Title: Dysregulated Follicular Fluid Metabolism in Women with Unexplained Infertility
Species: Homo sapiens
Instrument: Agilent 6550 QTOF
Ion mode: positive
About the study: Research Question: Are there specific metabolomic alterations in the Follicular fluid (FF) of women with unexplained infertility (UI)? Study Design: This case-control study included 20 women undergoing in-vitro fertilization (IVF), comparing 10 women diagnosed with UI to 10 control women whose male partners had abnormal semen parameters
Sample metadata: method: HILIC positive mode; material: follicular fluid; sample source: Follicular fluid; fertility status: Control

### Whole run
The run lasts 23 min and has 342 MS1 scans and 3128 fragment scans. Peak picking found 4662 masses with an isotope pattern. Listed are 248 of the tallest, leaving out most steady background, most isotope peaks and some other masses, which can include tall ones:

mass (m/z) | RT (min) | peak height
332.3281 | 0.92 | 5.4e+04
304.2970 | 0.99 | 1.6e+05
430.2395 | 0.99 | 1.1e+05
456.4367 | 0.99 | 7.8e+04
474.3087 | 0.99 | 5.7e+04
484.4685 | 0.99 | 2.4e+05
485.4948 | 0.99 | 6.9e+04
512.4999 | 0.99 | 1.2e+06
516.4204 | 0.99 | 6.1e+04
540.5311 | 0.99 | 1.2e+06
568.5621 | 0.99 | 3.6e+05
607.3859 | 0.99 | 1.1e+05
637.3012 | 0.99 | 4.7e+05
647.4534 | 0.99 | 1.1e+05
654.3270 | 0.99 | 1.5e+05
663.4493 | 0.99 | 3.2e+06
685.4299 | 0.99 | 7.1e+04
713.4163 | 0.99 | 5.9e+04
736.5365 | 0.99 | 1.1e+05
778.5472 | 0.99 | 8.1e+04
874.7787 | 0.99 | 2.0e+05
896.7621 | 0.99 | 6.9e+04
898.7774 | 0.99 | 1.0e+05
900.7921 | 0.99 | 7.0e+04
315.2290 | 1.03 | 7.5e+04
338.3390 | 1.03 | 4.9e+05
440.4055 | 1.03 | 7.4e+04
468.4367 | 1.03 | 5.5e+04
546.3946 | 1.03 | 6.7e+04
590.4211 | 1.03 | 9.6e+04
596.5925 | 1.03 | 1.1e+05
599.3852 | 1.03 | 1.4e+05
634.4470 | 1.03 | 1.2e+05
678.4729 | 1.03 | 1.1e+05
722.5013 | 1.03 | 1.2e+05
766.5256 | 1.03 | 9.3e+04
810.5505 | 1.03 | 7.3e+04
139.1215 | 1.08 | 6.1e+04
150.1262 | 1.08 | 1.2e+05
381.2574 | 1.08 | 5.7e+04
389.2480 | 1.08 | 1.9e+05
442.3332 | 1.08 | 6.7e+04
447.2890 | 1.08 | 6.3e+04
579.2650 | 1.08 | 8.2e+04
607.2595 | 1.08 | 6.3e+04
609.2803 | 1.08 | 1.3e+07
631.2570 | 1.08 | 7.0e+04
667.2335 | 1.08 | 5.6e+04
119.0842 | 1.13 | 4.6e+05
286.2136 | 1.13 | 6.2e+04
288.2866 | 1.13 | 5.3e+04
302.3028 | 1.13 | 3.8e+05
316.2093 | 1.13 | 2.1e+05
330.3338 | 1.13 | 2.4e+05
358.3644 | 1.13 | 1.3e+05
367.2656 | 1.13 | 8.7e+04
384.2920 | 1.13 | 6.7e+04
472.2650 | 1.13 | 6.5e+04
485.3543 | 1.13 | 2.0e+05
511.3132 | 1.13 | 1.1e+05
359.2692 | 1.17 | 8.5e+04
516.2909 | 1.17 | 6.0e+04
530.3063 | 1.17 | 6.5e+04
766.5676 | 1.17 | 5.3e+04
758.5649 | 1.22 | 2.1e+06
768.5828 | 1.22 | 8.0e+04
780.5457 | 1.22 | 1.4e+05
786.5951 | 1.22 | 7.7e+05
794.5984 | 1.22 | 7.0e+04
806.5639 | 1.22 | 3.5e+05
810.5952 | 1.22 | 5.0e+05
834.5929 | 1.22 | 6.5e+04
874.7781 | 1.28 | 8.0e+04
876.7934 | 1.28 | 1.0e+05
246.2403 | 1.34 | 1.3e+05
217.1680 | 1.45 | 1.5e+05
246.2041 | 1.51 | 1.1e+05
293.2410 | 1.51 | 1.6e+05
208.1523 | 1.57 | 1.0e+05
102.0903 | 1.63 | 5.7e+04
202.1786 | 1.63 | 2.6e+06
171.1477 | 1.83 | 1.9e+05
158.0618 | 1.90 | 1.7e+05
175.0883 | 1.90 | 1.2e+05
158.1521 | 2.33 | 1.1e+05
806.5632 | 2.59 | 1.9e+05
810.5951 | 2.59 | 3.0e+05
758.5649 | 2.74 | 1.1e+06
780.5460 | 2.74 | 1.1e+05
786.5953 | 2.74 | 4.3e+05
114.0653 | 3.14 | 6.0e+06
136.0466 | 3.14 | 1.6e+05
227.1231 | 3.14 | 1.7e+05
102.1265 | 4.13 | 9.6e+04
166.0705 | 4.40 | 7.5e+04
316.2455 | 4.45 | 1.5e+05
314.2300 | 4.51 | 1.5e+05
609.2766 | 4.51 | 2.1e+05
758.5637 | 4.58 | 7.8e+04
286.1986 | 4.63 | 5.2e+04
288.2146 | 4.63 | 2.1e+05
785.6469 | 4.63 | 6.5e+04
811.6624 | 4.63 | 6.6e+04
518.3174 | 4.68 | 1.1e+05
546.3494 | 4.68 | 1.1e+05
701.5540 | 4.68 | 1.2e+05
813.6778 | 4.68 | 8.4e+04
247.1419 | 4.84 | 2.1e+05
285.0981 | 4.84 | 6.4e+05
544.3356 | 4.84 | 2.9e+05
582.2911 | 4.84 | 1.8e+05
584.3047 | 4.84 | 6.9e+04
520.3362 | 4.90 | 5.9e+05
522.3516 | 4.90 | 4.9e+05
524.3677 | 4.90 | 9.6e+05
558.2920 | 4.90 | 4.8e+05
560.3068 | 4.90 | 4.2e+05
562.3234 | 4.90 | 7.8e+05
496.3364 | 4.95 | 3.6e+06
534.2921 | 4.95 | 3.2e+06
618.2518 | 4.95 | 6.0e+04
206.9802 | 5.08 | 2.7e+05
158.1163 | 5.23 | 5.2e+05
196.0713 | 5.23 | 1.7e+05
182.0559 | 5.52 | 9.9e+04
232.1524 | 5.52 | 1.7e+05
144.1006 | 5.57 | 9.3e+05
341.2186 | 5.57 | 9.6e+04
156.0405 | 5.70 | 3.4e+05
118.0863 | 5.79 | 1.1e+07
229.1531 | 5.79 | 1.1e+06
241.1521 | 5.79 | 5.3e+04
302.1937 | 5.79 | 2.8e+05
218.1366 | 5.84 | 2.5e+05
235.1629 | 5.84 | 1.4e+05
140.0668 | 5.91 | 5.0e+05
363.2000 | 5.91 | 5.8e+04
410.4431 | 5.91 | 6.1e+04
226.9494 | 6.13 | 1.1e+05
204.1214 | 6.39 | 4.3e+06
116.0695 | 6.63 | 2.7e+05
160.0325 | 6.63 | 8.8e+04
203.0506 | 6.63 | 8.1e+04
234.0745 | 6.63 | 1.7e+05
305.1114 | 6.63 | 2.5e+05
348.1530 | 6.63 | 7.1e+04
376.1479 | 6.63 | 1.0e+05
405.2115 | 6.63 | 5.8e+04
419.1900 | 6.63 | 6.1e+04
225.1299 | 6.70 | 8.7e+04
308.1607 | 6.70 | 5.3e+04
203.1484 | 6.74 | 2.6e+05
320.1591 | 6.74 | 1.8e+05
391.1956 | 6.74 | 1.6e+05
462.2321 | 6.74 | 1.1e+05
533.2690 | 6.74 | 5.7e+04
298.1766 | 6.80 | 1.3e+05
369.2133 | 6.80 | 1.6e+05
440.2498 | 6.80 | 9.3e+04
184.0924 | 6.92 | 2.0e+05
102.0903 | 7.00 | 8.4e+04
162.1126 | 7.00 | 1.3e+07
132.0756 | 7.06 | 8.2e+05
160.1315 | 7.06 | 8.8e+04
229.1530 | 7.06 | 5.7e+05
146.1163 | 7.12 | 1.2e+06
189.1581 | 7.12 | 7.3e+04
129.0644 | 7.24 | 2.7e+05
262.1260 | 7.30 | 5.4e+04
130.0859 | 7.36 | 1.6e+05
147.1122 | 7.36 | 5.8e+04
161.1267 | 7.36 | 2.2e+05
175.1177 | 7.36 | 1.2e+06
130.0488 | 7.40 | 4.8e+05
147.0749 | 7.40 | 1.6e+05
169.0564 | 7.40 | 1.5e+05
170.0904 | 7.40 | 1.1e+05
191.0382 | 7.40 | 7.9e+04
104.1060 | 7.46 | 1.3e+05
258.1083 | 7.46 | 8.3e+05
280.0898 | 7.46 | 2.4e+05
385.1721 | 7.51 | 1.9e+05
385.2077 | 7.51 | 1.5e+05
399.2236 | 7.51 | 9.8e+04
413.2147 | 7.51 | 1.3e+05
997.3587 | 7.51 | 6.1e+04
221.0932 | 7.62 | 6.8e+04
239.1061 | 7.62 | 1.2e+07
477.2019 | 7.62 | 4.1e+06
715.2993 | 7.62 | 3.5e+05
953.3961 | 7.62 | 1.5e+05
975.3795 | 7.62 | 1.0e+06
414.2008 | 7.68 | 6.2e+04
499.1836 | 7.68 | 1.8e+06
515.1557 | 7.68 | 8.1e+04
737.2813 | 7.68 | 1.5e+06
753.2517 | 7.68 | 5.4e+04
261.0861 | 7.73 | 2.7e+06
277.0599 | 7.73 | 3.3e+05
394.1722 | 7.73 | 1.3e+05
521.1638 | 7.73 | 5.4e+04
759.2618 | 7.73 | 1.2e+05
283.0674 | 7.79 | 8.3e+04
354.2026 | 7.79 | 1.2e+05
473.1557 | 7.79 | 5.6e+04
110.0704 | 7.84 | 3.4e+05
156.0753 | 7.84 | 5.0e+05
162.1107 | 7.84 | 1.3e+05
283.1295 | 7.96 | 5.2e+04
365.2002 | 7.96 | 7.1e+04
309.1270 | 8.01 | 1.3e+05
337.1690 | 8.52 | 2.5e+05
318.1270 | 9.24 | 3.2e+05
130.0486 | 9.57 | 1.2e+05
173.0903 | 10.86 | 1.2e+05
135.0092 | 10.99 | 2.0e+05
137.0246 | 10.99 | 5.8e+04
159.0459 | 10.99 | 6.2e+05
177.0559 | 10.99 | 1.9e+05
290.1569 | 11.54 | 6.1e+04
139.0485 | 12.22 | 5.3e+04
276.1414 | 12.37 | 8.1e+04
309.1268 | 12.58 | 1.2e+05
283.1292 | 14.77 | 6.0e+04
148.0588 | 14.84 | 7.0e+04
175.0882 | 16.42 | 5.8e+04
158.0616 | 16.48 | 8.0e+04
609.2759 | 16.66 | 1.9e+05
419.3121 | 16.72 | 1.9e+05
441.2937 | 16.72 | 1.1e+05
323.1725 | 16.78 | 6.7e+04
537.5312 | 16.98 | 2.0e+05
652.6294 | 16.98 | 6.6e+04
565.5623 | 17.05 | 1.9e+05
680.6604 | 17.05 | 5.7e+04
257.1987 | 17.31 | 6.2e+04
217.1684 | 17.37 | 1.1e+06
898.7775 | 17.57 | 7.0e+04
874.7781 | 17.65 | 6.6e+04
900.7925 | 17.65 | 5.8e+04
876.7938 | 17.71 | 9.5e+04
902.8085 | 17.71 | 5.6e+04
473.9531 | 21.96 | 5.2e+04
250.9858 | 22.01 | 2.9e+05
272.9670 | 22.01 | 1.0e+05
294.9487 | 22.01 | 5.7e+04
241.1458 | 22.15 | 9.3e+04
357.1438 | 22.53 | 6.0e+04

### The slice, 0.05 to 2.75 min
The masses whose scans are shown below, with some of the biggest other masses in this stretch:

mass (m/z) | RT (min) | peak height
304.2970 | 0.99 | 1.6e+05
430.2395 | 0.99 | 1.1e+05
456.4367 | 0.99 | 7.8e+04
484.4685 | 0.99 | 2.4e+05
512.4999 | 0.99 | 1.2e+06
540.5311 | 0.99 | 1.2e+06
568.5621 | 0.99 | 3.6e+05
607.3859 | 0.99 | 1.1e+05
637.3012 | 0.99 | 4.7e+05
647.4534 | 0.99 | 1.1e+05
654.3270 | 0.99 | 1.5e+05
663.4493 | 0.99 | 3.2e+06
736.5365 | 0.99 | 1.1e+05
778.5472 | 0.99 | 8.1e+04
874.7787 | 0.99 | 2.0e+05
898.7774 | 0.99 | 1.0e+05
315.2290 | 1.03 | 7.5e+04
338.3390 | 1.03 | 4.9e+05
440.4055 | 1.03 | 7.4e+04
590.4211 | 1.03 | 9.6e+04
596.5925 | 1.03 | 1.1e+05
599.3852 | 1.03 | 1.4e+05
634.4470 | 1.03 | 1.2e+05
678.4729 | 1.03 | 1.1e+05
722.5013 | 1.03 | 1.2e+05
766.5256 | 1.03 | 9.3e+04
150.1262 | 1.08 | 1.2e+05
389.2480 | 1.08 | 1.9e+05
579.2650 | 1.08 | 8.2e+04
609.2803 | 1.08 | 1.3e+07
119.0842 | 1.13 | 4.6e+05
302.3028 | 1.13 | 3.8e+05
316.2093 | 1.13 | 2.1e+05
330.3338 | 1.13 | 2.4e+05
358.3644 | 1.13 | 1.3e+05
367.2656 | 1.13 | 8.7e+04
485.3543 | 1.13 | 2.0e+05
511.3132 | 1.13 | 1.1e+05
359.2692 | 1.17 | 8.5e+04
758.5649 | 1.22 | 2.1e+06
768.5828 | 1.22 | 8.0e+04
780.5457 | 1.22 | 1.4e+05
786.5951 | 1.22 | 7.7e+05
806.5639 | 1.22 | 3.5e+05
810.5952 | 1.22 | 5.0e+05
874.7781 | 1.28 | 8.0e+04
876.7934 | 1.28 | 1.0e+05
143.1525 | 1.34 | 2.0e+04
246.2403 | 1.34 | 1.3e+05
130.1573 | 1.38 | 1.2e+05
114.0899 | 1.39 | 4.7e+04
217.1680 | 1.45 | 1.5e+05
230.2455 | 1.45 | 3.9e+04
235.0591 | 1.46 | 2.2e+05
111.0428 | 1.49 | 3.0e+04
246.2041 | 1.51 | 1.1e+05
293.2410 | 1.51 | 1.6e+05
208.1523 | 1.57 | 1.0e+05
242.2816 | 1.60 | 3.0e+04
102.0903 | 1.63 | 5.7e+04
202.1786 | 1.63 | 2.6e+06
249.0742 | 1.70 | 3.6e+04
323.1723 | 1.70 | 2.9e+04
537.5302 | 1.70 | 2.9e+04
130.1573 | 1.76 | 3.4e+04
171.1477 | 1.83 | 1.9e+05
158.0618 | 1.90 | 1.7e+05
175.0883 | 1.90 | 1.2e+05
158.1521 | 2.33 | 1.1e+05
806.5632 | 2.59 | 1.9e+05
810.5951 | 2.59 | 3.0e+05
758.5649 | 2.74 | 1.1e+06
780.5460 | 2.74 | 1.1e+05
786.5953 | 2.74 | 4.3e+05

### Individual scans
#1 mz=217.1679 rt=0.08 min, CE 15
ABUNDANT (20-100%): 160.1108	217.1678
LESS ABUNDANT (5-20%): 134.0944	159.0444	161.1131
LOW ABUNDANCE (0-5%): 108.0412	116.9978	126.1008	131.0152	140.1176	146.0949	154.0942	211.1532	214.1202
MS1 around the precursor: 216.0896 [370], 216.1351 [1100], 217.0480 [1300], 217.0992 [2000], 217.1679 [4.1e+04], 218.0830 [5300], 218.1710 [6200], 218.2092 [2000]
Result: Assigned product ions: 160.1108 C11H14N+, 146.0949 C10H12N+, 134.0944 C9H12N+. Ion formula probably C14H21N2+. Confidence 0.57.

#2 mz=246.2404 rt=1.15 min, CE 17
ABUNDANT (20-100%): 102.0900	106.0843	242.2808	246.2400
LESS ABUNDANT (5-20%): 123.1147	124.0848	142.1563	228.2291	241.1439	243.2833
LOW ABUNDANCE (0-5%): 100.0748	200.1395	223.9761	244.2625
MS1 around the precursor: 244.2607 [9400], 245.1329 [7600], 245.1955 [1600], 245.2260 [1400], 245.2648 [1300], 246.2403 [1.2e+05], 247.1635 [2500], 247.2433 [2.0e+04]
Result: Mass differences fit H2O to 228.2291. Ion formula probably C14H32NO2+.

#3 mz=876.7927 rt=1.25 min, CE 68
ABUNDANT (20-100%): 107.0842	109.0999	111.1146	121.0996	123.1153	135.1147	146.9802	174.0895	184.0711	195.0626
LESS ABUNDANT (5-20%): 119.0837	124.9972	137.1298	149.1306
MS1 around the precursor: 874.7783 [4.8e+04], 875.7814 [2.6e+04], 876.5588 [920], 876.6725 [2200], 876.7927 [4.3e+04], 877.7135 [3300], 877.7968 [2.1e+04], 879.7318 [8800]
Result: Low-mass fragments fit 149.1306 C11H17+, 123.1153 C9H15+, 121.0996 C9H13+, 109.0999 C8H13+, 107.0842 C8H11+. No formula scored well. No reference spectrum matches.

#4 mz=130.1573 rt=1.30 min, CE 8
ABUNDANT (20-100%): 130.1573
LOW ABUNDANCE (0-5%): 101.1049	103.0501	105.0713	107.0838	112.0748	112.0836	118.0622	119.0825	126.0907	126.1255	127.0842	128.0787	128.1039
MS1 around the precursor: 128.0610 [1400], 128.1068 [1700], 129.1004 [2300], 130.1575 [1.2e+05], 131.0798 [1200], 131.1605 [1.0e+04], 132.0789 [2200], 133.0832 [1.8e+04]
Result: No formula scored well. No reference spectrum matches.

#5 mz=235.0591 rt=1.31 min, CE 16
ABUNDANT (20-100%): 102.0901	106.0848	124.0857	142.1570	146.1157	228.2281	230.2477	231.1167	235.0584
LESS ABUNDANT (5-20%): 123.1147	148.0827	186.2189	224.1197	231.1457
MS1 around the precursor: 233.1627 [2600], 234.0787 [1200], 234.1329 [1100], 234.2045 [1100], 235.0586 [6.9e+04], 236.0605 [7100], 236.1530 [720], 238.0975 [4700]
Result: Low-mass fragments fit 124.0857 C6H10N3+, 106.0848 C4H12NO2+. No formula scored well. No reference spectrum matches.

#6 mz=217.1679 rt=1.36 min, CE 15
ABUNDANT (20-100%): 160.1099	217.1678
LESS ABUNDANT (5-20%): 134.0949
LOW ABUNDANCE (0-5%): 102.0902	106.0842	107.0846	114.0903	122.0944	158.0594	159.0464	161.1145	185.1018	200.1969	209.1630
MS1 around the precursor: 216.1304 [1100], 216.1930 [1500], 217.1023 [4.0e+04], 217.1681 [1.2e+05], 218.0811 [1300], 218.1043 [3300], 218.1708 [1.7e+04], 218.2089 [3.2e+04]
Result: Assigned product ions: 160.1099 C11H14N+, 134.0949 C9H12N+. Ion formula probably C14H21N2+. Confidence 0.57.

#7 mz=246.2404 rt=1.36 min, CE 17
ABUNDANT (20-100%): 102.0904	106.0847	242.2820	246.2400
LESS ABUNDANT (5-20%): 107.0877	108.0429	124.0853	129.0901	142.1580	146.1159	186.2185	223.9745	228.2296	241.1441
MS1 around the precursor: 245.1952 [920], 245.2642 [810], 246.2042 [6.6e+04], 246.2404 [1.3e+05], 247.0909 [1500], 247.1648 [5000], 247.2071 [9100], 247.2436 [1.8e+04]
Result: Fragment formulas: 106.0847 C4H12NO2+, 102.0904 C5H12NO+. Ion formula probably C14H32NO2+. Confidence 0.86.

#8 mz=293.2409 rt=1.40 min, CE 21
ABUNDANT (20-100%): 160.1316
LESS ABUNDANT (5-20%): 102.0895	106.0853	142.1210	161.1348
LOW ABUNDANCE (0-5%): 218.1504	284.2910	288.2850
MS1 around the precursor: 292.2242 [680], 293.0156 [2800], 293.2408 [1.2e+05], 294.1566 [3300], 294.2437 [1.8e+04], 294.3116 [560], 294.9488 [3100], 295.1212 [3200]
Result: [M+H]+ of C14H32N2O4; best candidate, uncertain: Edetol, CC(O)CN(CCN(CC(C)O)CC(C)O)CC(C)O. This scan alone may not settle the call. Confidence 0.54.
Candidates for C14H32N2O4 [M+H]+, with the chance of each: Edetol, CC(O)CN(CCN(CC(C)O)CC(C)O)CC(C)O, p=0.54; none of these, p=0.46

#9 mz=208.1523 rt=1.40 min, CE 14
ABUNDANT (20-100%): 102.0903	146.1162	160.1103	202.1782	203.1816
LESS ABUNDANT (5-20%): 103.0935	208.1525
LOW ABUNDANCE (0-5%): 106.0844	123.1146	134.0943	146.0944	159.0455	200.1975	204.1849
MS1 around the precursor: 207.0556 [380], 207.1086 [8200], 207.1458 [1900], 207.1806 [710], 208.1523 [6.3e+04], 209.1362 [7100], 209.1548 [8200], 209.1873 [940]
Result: Ion formula probably C9H22NO4+. The call may need more than this one scan.

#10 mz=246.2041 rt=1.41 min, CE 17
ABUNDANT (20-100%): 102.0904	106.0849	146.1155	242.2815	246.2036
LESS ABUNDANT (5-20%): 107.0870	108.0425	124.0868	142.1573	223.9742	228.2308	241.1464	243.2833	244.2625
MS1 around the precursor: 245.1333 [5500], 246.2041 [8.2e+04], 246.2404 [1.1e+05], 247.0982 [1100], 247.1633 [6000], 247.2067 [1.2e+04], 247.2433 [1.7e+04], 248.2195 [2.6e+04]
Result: Likely formula C13H27NO3 ([M+H]+, ion C13H28NO3+). This scan alone may not settle the call. Confidence 0.91. The spectrum may be mixed.
Candidates for C13H27NO3 [M+H]+, with the chance of each: CC1(C)CC(O)CC(C)(C)N1CCOCCO (in silico), p=0.16; CC1(C)CC(OCCO)CC(C)(C)N1CCO, p=0.04; CC(C)(O)CON1C(C)(C)CC(O)CC1(C)C, p=0.03; none of these, p=0.77

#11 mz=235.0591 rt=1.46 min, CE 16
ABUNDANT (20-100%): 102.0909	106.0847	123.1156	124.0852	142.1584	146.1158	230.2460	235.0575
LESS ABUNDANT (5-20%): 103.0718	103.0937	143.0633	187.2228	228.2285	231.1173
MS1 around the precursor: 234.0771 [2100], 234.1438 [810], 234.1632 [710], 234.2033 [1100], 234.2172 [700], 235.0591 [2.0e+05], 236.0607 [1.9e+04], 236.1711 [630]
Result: Low-mass fragments fit 124.0852 C6H10N3+, 106.0847 C4H12NO2+, 102.0909 C5H12NO+. No formula scored well. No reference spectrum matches.

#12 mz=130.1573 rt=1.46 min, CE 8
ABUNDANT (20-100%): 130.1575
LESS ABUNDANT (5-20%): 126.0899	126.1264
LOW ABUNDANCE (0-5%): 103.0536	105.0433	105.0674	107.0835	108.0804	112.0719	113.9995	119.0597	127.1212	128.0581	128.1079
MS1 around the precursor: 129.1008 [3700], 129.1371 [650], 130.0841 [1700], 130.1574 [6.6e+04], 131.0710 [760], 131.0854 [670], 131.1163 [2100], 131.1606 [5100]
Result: No formula scored well. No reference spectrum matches.

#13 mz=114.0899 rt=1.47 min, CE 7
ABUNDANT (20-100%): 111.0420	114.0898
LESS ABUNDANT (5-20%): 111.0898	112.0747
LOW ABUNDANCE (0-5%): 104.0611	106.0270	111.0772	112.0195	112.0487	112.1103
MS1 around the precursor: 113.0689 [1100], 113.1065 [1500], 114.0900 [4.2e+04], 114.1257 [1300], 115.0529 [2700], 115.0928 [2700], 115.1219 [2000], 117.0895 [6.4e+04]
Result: Ion formula probably C6H12NO+. This ion alone may not settle the call.

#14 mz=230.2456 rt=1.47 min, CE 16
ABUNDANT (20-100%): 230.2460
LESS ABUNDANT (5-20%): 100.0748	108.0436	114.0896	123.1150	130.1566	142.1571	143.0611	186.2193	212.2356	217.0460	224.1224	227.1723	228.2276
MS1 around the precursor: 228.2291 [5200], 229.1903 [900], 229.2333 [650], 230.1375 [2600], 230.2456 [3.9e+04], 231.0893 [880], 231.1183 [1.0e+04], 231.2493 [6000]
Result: Mass differences fit H2O to 212.2356. Assigned ions: 212.2356 C14H30N+, 186.2193 C12H28N+, 142.1571 C9H20N+. Ion formula probably C14H32NO+.

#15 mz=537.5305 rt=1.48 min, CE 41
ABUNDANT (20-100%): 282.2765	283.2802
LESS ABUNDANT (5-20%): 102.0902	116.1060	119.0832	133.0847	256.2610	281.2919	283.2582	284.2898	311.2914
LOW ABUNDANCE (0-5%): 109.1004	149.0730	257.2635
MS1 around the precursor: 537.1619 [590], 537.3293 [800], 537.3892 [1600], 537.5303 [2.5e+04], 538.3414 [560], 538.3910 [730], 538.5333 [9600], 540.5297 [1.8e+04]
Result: Fragments: 311.2914 C20H39O2+, 282.2765 C18H36NO+, 256.2610 C16H34NO+. Ion formula probably C34H69N2O2+. Confidence 0.51.
Candidates for C34H68N2O2 [M+H]+, with the chance of each: N-[2-(hexadecanoylamino)ethyl]hexadecanamide, CCCCCCCCCCCCCCCC(=O)NCCNC(=O)CCCCCCCCCCCCCCC, p=0.27; N-[1-(hexadecanoylamino)ethyl]hexadecanamide, CCCCCCCCCCCCCCCC(=O)NC(C)NC(=O)CCCCCCCCCCCCCCC, p=0.15; none of these, p=0.58

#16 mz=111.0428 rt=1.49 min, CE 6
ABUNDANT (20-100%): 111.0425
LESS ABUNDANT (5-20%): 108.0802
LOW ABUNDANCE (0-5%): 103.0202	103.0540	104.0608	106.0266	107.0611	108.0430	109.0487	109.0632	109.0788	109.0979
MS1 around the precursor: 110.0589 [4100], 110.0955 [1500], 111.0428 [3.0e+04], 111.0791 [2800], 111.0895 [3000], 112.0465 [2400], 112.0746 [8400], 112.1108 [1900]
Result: No formula scored well. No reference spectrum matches.

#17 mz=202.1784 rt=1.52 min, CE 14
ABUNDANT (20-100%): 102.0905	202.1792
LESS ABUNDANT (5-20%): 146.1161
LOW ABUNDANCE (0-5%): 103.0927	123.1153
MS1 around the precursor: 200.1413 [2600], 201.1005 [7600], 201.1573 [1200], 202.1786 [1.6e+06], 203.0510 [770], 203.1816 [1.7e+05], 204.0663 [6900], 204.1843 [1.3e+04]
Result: Assigned ions: 146.1161 C7H16NO2+, 123.1153 C9H15+, 102.0905 C5H12NO+. [M+H]+ of C11H23NO2, probably 4-Hydroxy-1-(2-hydroxyethyl)-2,2,6,6-tetramethylpiperidine, CC1(C)CC(O)CC(C)(C)N1CCO. Confidence 0.71. Likely class: Piperidines.
Candidates for C11H23NO2 [M+H]+, with the chance of each: 4-Hydroxy-1-(2-hydroxyethyl)-2,2,6,6-tetramethylpiperidine, CC1(C)CC(O)CC(C)(C)N1CCO, p=0.71; 1-(2-hydroxyethyl)-2,2,5,6-tetramethylpiperidin-4-ol, CC1C(O)CC(C)(C)N(CCO)C1C, p=0.03; none of these, p=0.26

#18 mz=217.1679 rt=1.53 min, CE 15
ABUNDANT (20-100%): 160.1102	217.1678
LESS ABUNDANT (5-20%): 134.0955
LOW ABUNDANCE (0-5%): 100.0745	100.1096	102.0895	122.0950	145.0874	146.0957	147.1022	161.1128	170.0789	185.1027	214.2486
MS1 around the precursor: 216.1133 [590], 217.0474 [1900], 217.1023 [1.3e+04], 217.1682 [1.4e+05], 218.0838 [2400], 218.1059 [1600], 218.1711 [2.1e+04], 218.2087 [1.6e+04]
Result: Fragments: 160.1102 C11H14N+, 146.0957 C10H12N+, 134.0955 C9H12N+, 122.0950 C8H12N+. Ion formula probably C14H21N2+. Confidence 0.61.

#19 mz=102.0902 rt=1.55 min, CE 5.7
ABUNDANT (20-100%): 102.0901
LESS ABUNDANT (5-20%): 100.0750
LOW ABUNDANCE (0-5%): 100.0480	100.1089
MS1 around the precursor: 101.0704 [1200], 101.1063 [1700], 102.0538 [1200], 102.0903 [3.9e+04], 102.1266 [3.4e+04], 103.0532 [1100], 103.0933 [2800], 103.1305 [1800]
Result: Appears at about the same time as scan 17, whose fragments include this mass, so it may be a piece broken off in the ion source. Without that clue: Composition C5H12NO+; not identified further. Possibly formed in the source.

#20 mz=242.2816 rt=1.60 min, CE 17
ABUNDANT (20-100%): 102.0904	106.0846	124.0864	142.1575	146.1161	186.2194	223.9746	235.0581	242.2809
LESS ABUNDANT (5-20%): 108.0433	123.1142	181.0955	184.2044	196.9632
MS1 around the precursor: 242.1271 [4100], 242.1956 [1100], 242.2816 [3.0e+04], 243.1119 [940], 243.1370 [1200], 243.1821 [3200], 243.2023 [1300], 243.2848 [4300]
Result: Mass differences fit C4H8 to 186.2194. Ion formula probably C16H36N+. This scan alone may not settle the call. Some main peaks are unassigned, so the spectrum may be mixed.

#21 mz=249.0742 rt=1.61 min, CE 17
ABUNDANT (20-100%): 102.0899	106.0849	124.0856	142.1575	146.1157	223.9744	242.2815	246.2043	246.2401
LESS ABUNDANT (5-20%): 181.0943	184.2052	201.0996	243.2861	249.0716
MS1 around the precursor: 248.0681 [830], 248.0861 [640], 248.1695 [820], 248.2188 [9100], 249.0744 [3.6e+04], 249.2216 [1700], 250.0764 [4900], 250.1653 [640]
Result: Low-mass fragments fit 124.0856 C6H10N3+, 106.0849 C4H12NO2+. No formula scored well. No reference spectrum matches.

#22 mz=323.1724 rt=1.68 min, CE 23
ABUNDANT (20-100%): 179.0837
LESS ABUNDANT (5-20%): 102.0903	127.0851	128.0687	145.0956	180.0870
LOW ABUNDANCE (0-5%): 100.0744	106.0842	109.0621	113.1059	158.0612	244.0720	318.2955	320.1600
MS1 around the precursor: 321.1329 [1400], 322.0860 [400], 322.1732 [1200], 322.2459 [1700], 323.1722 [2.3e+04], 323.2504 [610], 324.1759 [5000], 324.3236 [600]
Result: Assigned ions: 179.0837 C14H11+, 128.0687 C6H10NO2+, 102.0903 C5H12NO+. Ion formula probably C20H23N2O2+. Confidence 0.61. Likely class: Fluorenes.
Candidates for C20H22N2O2 [M+H]+, with the chance of each: 9H-fluoren-9-ylmethyl 3-aminopiperidine-1-carboxylate, NC1CCCN(C(=O)OCC2c3ccccc3-c3ccccc32)C1, p=0.15; 9H-fluoren-9-ylmethyl N-piperidin-4-ylcarbamate, O=C(NC1CCNCC1)OCC1c2ccccc2-c2ccccc21, p=0.06; 9H-fluoren-9-ylmethyl 4-aminopiperidine-1-carboxylate, NC1CCN(C(=O)OCC2c3ccccc3-c3ccccc32)CC1, p=0.05; O=C(NCC1CCCN1)OCC1c2ccccc2-c2ccccc21, p=0.05; none of these, p=0.69

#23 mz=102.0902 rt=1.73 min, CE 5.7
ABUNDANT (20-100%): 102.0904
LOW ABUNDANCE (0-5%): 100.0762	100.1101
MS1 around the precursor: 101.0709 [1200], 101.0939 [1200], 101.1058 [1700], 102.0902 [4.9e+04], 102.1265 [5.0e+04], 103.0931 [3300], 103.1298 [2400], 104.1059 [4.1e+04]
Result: This mass peaks at the same time as that of scan 17, which has this ion among its fragments, so it may be a piece broken off in the ion source. Without that clue: Composition C5H12NO+; not identified further. This scan alone may not settle the call. The spectrum may be mixed.

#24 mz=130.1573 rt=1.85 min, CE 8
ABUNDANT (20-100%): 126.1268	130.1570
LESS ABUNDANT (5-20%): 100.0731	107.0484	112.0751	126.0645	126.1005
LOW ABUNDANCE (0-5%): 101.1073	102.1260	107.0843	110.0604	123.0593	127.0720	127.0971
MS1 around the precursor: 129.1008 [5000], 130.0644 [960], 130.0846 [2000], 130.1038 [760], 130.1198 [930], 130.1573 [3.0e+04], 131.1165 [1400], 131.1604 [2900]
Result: Mass differences fit C2H4 to 102.1260. Low-mass fragments fit 102.1260 C6H16N+. No formula scored well. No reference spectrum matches.

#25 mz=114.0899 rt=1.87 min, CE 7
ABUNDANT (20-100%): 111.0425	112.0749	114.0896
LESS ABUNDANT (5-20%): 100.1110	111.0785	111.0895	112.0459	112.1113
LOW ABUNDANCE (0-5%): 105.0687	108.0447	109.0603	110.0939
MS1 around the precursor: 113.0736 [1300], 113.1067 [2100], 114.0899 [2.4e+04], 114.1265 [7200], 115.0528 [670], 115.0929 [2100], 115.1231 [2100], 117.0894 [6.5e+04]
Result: Composition C6H12NO+; not identified further. Possibly formed in the source.

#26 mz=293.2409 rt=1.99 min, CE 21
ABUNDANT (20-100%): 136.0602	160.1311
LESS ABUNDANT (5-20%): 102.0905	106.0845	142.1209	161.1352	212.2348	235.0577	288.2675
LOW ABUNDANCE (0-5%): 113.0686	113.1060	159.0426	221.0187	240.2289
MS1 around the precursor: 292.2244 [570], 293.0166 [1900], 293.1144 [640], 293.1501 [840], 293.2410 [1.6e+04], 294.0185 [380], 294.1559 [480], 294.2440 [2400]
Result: Peaks explained: 160.1311 C8H18NO2+, 136.0602 C4H10NO4+. Tentatively Edetol, CC(O)CN(CCN(CC(C)O)CC(C)O)CC(C)O or a related isomer (C14H32N2O4, [M+H]+). Confidence 0.58. Likely class: Organonitrogen compounds.
Candidates for C14H32N2O4 [M+H]+, with the chance of each: Edetol, CC(O)CN(CCN(CC(C)O)CC(C)O)CC(C)O, p=0.42; OCCCN(CCCO)CCN(CCCO)CCCO, p=0.06; none of these, p=0.52

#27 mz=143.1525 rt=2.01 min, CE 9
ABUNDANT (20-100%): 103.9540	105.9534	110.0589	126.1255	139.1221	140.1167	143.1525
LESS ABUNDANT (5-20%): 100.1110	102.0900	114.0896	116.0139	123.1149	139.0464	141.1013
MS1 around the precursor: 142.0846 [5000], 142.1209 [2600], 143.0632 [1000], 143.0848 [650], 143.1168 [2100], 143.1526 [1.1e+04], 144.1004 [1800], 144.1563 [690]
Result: Mass differences fit NH3 to 126.1255. Low-mass fragments fit 100.1110 C6H14N+. No formula scored well. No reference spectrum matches.

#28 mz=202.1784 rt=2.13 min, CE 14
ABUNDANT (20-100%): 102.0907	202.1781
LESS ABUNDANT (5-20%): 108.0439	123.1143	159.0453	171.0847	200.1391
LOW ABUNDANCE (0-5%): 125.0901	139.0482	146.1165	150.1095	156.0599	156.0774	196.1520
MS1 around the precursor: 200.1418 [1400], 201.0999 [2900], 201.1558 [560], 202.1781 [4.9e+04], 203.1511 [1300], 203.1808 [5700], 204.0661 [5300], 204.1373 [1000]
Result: Assigned ions: 146.1165 C7H16NO2+, 102.0907 C5H12NO+. Composition C11H24NO2+; not identified further. Confidence 0.99.
Candidates for C11H23NO2 [M+H]+, with the chance of each: 4-Hydroxy-1-(2-hydroxyethyl)-2,2,6,6-tetramethylpiperidine, CC1(C)CC(O)CC(C)(C)N1CCO, p=0.22; none of these, p=0.78

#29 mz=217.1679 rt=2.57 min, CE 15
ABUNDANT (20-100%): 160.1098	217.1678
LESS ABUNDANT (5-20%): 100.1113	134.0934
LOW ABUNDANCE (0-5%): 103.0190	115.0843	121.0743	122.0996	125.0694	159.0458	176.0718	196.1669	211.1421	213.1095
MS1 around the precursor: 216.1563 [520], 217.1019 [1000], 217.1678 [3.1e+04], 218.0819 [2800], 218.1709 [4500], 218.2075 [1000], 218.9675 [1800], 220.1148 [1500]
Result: Low-mass fragments fit 160.1098 C11H14N+, 121.0743 C7H9N2+, 100.1113 C6H14N+. No formula scored well. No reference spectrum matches.

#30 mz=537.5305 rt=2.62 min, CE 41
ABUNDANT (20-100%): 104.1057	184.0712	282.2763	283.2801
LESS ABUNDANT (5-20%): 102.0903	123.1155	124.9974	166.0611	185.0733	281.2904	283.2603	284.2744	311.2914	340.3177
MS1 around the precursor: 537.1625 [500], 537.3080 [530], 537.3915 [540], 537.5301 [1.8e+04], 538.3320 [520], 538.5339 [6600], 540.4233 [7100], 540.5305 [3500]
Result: Low-mass fragments fit 123.1155 C9H15+, 104.1057 C5H14NO+. Often a marker: 104.1057 (choline); isomers are possible. No formula scored well. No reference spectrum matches.

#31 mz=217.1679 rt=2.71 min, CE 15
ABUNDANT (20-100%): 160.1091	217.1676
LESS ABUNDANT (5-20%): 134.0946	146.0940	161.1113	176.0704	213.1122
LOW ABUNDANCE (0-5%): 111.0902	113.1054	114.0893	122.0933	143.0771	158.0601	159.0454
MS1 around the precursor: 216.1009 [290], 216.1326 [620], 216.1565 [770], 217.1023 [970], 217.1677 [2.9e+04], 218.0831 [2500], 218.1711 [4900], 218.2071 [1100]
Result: Low-mass fragments fit 134.0946 C9H12N+, 111.0902 C6H11N2+. No formula scored well. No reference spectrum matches.

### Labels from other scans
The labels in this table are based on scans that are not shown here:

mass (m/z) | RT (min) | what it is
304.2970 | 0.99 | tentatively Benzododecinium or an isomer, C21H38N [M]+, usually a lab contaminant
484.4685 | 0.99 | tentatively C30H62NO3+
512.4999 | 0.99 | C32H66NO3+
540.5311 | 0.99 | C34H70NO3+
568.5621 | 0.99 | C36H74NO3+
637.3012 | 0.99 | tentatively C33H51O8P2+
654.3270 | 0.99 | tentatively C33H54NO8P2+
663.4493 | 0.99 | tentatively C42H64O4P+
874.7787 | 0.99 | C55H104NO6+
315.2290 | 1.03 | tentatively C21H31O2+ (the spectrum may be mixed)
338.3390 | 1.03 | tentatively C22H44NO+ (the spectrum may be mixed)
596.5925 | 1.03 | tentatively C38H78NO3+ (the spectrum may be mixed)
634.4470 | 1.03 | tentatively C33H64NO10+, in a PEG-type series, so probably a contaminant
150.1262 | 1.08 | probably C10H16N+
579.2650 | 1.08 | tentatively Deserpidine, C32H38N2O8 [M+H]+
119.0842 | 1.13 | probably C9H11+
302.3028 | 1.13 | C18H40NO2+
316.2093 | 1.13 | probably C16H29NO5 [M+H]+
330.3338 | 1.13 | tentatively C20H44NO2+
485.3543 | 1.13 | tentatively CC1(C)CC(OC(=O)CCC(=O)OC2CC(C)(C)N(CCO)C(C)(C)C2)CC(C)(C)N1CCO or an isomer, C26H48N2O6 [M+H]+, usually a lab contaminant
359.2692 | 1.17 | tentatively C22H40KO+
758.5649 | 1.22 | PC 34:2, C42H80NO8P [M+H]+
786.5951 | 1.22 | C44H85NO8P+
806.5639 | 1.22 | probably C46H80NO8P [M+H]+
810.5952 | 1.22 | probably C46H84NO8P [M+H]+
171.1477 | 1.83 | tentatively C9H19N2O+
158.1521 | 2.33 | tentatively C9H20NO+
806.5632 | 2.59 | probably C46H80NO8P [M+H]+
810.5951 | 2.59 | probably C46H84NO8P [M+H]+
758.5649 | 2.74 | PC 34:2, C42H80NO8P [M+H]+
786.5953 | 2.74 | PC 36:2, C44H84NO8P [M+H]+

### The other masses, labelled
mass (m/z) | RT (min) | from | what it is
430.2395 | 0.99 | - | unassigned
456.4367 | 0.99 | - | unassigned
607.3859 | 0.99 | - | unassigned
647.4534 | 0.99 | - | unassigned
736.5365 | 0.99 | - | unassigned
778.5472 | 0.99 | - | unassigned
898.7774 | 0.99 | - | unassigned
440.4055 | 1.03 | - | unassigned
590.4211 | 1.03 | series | likely a PEG-type polymer or detergent, in a series with steps of C2H4O
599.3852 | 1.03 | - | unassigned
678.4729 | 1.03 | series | likely a PEG-type polymer or detergent, in a series with steps of C2H4O
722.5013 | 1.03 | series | likely a PEG-type polymer or detergent, in a series with steps of C2H4O
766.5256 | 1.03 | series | likely a PEG-type polymer or detergent, in a series with steps of C2H4O
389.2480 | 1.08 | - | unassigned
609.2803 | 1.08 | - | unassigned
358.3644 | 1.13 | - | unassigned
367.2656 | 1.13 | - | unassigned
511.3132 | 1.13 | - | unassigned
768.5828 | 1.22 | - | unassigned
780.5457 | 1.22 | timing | probably [M+Na]+ of the molecule that gives 758.5649 (PC 34:2)
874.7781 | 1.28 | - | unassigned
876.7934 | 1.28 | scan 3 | unassigned
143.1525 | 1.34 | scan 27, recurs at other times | unassigned (perhaps background, or a peak's tail)
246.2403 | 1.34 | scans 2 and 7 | tentatively C14H32NO2+
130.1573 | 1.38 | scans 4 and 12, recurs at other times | unassigned (perhaps background, or a peak's tail)
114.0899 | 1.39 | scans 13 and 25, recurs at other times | tentatively C6H12NO+ (perhaps background, or a peak's tail)
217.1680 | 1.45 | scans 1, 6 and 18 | tentatively C14H21N2+
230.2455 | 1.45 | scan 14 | tentatively C14H32NO+
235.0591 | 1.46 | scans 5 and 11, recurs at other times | unassigned (perhaps background, or a peak's tail)
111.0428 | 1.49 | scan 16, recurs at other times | unassigned (perhaps background, or a peak's tail)
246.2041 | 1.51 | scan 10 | probably C13H27NO3 [M+H]+ (the spectrum may be mixed)
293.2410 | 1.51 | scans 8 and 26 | tentatively Edetol, C14H32N2O4 [M+H]+, usually a lab contaminant
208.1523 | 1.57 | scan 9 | tentatively C9H22NO4+
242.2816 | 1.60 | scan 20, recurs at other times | tentatively C16H36N+ (the spectrum may be mixed) (perhaps background, or a peak's tail)
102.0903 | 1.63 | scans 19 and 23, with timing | C5H12NO+, probably an in-source fragment of the molecule that gives 202.1786 (C11H23NO2), usually a lab contaminant
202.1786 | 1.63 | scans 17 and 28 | likely 4-Hydroxy-1-(2-hydroxyethyl)-2,2,6,6-tetramethylpiperidine, C11H23NO2 [M+H]+, usually a lab contaminant
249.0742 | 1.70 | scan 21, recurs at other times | unassigned (perhaps background, or a peak's tail)
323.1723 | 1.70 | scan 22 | tentatively C20H23N2O2+
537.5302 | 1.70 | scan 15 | tentatively C34H69N2O2+
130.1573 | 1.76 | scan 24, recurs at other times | unassigned (perhaps background, or a peak's tail)
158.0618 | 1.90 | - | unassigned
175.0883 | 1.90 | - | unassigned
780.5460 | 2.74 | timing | probably [M+Na]+ of the molecule that gives 758.5649 (PC 34:2)

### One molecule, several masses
- At 1.22 min, 2 masses probably come from one molecule, PC 34:2 (C42H80NO8P): 758.5649 [M+H]+ and 780.5457 [M+Na]+.
- At 1.63 min, 2 masses probably come from one molecule, likely 4-Hydroxy-1-(2-hydroxyethyl)-2,2,6,6-tetramethylpiperidine (C11H23NO2), usually a lab contaminant: 202.1786 [M+H]+ and 102.0903 fragment.
- At 2.74 min, 2 masses probably come from one molecule, PC 34:2 (C42H80NO8P): 758.5649 [M+H]+ and 780.5460 [M+Na]+.